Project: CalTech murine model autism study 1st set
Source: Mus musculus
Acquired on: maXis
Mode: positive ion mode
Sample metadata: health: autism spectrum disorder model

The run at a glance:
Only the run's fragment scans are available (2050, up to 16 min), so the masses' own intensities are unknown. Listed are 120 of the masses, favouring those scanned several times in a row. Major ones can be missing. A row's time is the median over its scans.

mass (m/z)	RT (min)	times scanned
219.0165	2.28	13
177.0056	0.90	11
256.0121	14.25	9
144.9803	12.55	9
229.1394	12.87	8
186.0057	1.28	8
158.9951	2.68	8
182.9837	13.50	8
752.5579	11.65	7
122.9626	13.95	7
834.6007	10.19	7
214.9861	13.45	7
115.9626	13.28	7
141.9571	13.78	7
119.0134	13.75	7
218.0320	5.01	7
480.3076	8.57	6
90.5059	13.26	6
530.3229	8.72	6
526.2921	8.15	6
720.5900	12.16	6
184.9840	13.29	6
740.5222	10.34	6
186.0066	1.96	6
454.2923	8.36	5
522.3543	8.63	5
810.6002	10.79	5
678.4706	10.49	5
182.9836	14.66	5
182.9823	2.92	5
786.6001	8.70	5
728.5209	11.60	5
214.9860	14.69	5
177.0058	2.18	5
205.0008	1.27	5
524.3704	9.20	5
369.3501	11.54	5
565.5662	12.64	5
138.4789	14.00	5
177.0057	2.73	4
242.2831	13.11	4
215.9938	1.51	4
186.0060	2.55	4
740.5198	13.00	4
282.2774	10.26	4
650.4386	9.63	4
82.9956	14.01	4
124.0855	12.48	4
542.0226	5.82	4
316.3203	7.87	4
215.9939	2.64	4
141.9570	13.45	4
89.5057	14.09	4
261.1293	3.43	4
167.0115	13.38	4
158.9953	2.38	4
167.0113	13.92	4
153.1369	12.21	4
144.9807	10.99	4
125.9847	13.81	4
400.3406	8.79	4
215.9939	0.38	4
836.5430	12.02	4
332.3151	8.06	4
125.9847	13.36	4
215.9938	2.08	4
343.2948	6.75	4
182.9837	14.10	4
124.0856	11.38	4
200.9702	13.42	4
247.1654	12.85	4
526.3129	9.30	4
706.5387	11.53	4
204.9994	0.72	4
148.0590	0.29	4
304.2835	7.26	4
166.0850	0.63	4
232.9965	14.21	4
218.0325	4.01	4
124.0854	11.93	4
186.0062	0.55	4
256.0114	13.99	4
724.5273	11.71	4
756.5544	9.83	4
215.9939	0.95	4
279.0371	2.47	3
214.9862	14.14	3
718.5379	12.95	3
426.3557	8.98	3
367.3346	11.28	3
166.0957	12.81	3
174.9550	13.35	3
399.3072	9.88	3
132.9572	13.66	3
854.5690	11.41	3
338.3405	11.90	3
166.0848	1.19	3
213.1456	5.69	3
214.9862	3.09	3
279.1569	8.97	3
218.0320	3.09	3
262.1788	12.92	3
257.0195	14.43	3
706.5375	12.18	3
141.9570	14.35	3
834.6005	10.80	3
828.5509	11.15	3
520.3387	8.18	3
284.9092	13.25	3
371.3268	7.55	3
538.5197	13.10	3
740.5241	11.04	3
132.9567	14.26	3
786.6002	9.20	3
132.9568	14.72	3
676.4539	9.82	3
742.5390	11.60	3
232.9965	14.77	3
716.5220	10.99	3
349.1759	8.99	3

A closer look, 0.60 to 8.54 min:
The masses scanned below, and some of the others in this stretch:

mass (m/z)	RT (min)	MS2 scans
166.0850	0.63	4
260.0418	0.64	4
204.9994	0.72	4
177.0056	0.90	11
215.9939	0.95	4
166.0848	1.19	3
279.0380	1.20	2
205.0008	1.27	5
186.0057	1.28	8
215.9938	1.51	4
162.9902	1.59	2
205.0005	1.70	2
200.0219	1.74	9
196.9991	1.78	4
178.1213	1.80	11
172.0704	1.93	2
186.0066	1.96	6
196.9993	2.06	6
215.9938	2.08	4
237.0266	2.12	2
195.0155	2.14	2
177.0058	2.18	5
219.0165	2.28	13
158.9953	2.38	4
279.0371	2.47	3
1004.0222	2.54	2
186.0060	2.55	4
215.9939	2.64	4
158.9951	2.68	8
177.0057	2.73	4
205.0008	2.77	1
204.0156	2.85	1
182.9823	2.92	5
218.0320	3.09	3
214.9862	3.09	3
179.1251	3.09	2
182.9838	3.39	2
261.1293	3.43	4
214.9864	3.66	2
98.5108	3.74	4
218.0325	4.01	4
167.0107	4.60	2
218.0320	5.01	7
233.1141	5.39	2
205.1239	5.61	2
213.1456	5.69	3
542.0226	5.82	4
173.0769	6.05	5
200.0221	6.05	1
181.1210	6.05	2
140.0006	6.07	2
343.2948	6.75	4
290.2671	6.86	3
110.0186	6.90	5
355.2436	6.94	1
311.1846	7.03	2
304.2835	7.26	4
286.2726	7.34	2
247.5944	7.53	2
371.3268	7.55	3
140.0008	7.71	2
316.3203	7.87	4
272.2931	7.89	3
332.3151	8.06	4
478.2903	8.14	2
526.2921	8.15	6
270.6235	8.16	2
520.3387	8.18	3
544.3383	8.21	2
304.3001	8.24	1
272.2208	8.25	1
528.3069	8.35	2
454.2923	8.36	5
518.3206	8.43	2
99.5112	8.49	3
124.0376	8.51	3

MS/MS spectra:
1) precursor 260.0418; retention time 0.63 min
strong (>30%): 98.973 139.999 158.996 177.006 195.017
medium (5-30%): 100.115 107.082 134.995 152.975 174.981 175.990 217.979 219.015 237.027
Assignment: Probably not a sample metabolite as such: calcium adduct ion, CaC8H14NO6+. (p = 0.95)

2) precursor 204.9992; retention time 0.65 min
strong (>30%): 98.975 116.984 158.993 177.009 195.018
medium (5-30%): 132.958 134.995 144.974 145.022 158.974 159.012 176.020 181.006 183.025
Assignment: Tentative composition C6H6ClN2O4+. A better scan would help confirm this. Much of the strong signal is not assigned to this ion.

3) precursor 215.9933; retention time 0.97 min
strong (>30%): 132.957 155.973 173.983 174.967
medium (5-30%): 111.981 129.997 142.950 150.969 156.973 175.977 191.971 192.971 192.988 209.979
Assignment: Likely inorganic or metal-containing ion. (p = 0.80)

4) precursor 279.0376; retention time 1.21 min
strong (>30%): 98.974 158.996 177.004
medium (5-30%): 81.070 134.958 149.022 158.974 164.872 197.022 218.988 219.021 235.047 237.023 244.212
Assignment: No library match. No confident formula. Precursor loses CO2 to 235.047, C6H12O6 to 98.974.

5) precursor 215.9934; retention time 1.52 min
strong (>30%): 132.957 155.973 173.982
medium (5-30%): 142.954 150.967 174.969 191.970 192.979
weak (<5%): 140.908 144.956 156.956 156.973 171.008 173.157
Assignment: Likely inorganic or metal-containing ion. (p = 0.80)

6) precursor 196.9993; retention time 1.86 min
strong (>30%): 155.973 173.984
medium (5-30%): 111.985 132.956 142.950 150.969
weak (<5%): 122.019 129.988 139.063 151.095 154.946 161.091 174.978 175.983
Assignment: Likely inorganic or metal-containing ion. (p = 0.80)

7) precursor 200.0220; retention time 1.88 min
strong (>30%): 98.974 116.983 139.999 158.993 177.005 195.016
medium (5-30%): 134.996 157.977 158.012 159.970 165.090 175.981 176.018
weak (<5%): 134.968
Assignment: Probably not a sample metabolite as such: calcium adduct ion, CaC6H10NO4+. (p = 0.97)

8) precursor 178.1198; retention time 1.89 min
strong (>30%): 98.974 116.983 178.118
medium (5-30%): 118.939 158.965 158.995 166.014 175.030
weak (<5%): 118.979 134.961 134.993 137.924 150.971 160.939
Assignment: Tentative composition C11H16NO+. Much of the strong signal is not assigned to this ion.

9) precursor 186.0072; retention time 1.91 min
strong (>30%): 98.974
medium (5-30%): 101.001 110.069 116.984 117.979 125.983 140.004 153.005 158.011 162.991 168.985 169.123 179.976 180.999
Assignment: Probably not a sample metabolite as such: calcium adduct ion, CaC6H7N2ONa+. A better scan would help confirm this. (p = 0.89)

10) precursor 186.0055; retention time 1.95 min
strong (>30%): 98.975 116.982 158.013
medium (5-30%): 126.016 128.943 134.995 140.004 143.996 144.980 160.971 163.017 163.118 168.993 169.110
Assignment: Probably not a sample metabolite as such: calcium adduct ion, CaC6H7N2ONa+. A better scan would help confirm this. (p = 0.53)

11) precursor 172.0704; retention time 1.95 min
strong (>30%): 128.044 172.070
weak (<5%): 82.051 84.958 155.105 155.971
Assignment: Tentatively Metronidazole, Cc1ncc([N+](=O)[O-])n1CCO (C6H9N3O3, [M+H]+). The call may need more than this one scan. (p = 0.57).
Assigned peaks: 128.044 = C4H6N3O2+ (loss of C2H4O); 172.070 = C6H10N3O3+ precursor
Chance of each structure for C6H9N3O3 [M+H]+: Metronidazole, Cc1ncc([N+](=O)[O-])n1CCO (57%); something else (43%)

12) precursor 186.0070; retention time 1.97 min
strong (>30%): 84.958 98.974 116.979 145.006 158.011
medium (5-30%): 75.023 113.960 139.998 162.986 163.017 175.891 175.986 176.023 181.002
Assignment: Probably not a sample metabolite as such: calcium adduct ion, CaC6H7N2ONa+. A better scan would help confirm this. (p = 0.89)

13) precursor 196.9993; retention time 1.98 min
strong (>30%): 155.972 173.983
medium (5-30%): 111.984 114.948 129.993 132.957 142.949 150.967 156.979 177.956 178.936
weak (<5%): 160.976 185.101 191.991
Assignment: Likely inorganic or metal-containing ion. (p = 0.80)

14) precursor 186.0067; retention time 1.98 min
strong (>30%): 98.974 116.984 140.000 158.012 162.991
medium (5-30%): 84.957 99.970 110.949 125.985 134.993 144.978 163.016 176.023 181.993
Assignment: Probably not a sample metabolite as such: calcium adduct ion, CaC6H7N2ONa+. (p = 0.91)

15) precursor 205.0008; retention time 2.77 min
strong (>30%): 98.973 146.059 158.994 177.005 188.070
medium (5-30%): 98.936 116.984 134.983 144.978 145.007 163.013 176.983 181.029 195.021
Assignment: Tentative composition C6H6ClN2O4+.

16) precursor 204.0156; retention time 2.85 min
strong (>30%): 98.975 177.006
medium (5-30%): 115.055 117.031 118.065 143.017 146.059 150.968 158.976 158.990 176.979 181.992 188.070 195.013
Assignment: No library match. No confident formula.

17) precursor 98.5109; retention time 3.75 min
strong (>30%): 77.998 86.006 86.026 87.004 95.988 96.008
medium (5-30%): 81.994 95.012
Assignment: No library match. No confident formula.

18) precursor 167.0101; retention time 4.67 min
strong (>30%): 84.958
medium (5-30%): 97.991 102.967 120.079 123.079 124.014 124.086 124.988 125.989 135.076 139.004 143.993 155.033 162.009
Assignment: Likely inorganic or metal-containing ion. (p = 0.80)

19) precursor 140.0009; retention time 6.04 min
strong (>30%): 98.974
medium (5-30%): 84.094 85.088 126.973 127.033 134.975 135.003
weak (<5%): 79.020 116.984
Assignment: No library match. Formula candidates: C5H3ClN3+, score 0.20.

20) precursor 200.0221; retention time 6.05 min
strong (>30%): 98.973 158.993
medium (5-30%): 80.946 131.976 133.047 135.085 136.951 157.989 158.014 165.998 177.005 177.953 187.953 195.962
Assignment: Tentative composition C4H10NO6S+. Much of the strong signal is not assigned to this ion.

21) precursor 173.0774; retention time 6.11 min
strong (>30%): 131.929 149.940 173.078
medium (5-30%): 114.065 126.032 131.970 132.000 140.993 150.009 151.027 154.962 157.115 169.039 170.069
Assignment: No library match. No confident formula.

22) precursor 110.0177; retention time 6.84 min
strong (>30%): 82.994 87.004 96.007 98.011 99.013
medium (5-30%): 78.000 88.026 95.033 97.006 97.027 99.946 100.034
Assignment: Probably not a sample metabolite as such: magnesium adduct ion, MgC2H7O2Na+. (p = 0.81)

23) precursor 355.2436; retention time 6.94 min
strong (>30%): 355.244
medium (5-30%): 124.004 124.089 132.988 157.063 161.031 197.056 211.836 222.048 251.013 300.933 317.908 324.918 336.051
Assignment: Tentative composition C18H36NaO5+. Another ion of the same compound would help confirm this. Much of the strong signal is not assigned to this ion.

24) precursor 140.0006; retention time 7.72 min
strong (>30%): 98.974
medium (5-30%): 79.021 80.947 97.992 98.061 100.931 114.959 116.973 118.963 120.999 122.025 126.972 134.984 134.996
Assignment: Likely inorganic or metal-containing ion. A better scan would help confirm this. (p = 0.74)

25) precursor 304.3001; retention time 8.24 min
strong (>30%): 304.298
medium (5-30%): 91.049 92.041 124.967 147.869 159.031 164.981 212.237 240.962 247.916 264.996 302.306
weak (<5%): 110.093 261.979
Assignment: Tentative composition C21H38N+.

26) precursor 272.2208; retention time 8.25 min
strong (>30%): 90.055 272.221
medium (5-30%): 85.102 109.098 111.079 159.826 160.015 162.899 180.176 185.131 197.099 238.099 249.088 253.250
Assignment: C15H30NO3+; most likely C15H29NO3 as [M+H]+. No structure assigned.

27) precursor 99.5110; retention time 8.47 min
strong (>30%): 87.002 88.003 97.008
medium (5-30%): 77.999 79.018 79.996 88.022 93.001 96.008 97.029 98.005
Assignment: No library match. No confident formula.

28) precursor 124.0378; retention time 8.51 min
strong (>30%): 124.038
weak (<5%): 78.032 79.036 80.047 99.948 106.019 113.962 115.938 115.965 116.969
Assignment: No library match. No confident formula. Precursor loses CO2 to 80.047, CH2O2 to 78.032.

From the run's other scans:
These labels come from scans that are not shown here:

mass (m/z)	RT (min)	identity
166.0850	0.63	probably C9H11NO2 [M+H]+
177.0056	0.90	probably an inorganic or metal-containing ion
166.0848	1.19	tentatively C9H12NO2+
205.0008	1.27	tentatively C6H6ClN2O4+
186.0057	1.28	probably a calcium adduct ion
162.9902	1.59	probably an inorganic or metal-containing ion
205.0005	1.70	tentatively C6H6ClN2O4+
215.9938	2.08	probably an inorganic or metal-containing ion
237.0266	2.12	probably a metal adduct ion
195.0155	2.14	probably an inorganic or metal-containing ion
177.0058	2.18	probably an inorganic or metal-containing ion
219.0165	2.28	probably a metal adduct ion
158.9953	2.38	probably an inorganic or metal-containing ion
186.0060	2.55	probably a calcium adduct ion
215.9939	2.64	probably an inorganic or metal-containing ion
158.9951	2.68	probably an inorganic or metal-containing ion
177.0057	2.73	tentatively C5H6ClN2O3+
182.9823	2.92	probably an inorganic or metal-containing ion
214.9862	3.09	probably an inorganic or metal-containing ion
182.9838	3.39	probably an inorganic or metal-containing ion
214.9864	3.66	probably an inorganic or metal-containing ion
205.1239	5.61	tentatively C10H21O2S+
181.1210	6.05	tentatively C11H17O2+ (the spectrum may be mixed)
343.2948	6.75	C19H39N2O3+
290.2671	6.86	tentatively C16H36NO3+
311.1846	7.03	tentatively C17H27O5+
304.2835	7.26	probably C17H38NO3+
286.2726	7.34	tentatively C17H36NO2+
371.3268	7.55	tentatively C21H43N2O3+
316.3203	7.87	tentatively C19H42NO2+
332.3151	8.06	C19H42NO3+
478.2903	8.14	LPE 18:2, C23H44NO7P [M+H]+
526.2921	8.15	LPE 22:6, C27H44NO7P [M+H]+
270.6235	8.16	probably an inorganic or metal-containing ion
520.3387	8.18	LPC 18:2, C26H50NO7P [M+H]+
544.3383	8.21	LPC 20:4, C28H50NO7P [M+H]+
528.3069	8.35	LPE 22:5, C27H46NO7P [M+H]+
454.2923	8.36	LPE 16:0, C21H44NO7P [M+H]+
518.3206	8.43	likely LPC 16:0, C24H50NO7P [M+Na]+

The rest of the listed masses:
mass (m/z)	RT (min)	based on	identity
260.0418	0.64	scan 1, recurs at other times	probably a calcium adduct ion (perhaps background, or a peak's tail)
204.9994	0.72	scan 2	tentatively C6H6ClN2O4+ (the spectrum may be mixed)
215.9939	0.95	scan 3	probably an inorganic or metal-containing ion
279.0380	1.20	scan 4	unknown
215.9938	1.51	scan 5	probably an inorganic or metal-containing ion
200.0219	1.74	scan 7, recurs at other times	probably a calcium adduct ion (perhaps background, or a peak's tail)
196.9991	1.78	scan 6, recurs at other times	probably an inorganic or metal-containing ion (perhaps background, or a peak's tail)
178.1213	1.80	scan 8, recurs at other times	tentatively C11H16NO+ (the spectrum may be mixed) (perhaps background, or a peak's tail)
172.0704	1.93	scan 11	tentatively Metronidazole, C6H9N3O3 [M+H]+
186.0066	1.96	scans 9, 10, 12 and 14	probably a calcium adduct ion
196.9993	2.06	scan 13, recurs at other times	probably an inorganic or metal-containing ion (perhaps background, or a peak's tail)
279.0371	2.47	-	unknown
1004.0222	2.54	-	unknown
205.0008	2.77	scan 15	tentatively C6H6ClN2O4+
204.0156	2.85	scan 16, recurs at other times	unknown (perhaps background, or a peak's tail)
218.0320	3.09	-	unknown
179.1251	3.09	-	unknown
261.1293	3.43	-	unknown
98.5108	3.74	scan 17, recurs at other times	unknown (perhaps background, or a peak's tail)
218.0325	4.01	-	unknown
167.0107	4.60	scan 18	probably an inorganic or metal-containing ion
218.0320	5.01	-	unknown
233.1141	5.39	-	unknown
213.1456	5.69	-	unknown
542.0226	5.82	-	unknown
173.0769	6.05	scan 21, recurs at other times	unknown (perhaps background, or a peak's tail)
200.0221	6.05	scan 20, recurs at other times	tentatively C4H10NO6S+ (the spectrum may be mixed) (perhaps background, or a peak's tail)
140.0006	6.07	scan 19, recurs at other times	unknown (perhaps background, or a peak's tail)
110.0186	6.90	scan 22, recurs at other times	probably a magnesium adduct ion (perhaps background, or a peak's tail)
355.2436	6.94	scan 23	tentatively C18H36NaO5+ (the spectrum may be mixed)
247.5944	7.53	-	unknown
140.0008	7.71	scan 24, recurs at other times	probably an inorganic or metal-containing ion (perhaps background, or a peak's tail)
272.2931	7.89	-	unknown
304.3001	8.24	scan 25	tentatively C21H38N+
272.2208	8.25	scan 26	probably C15H29NO3 [M+H]+
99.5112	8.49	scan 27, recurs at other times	unknown (perhaps background, or a peak's tail)
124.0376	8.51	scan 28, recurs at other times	unknown (perhaps background, or a peak's tail)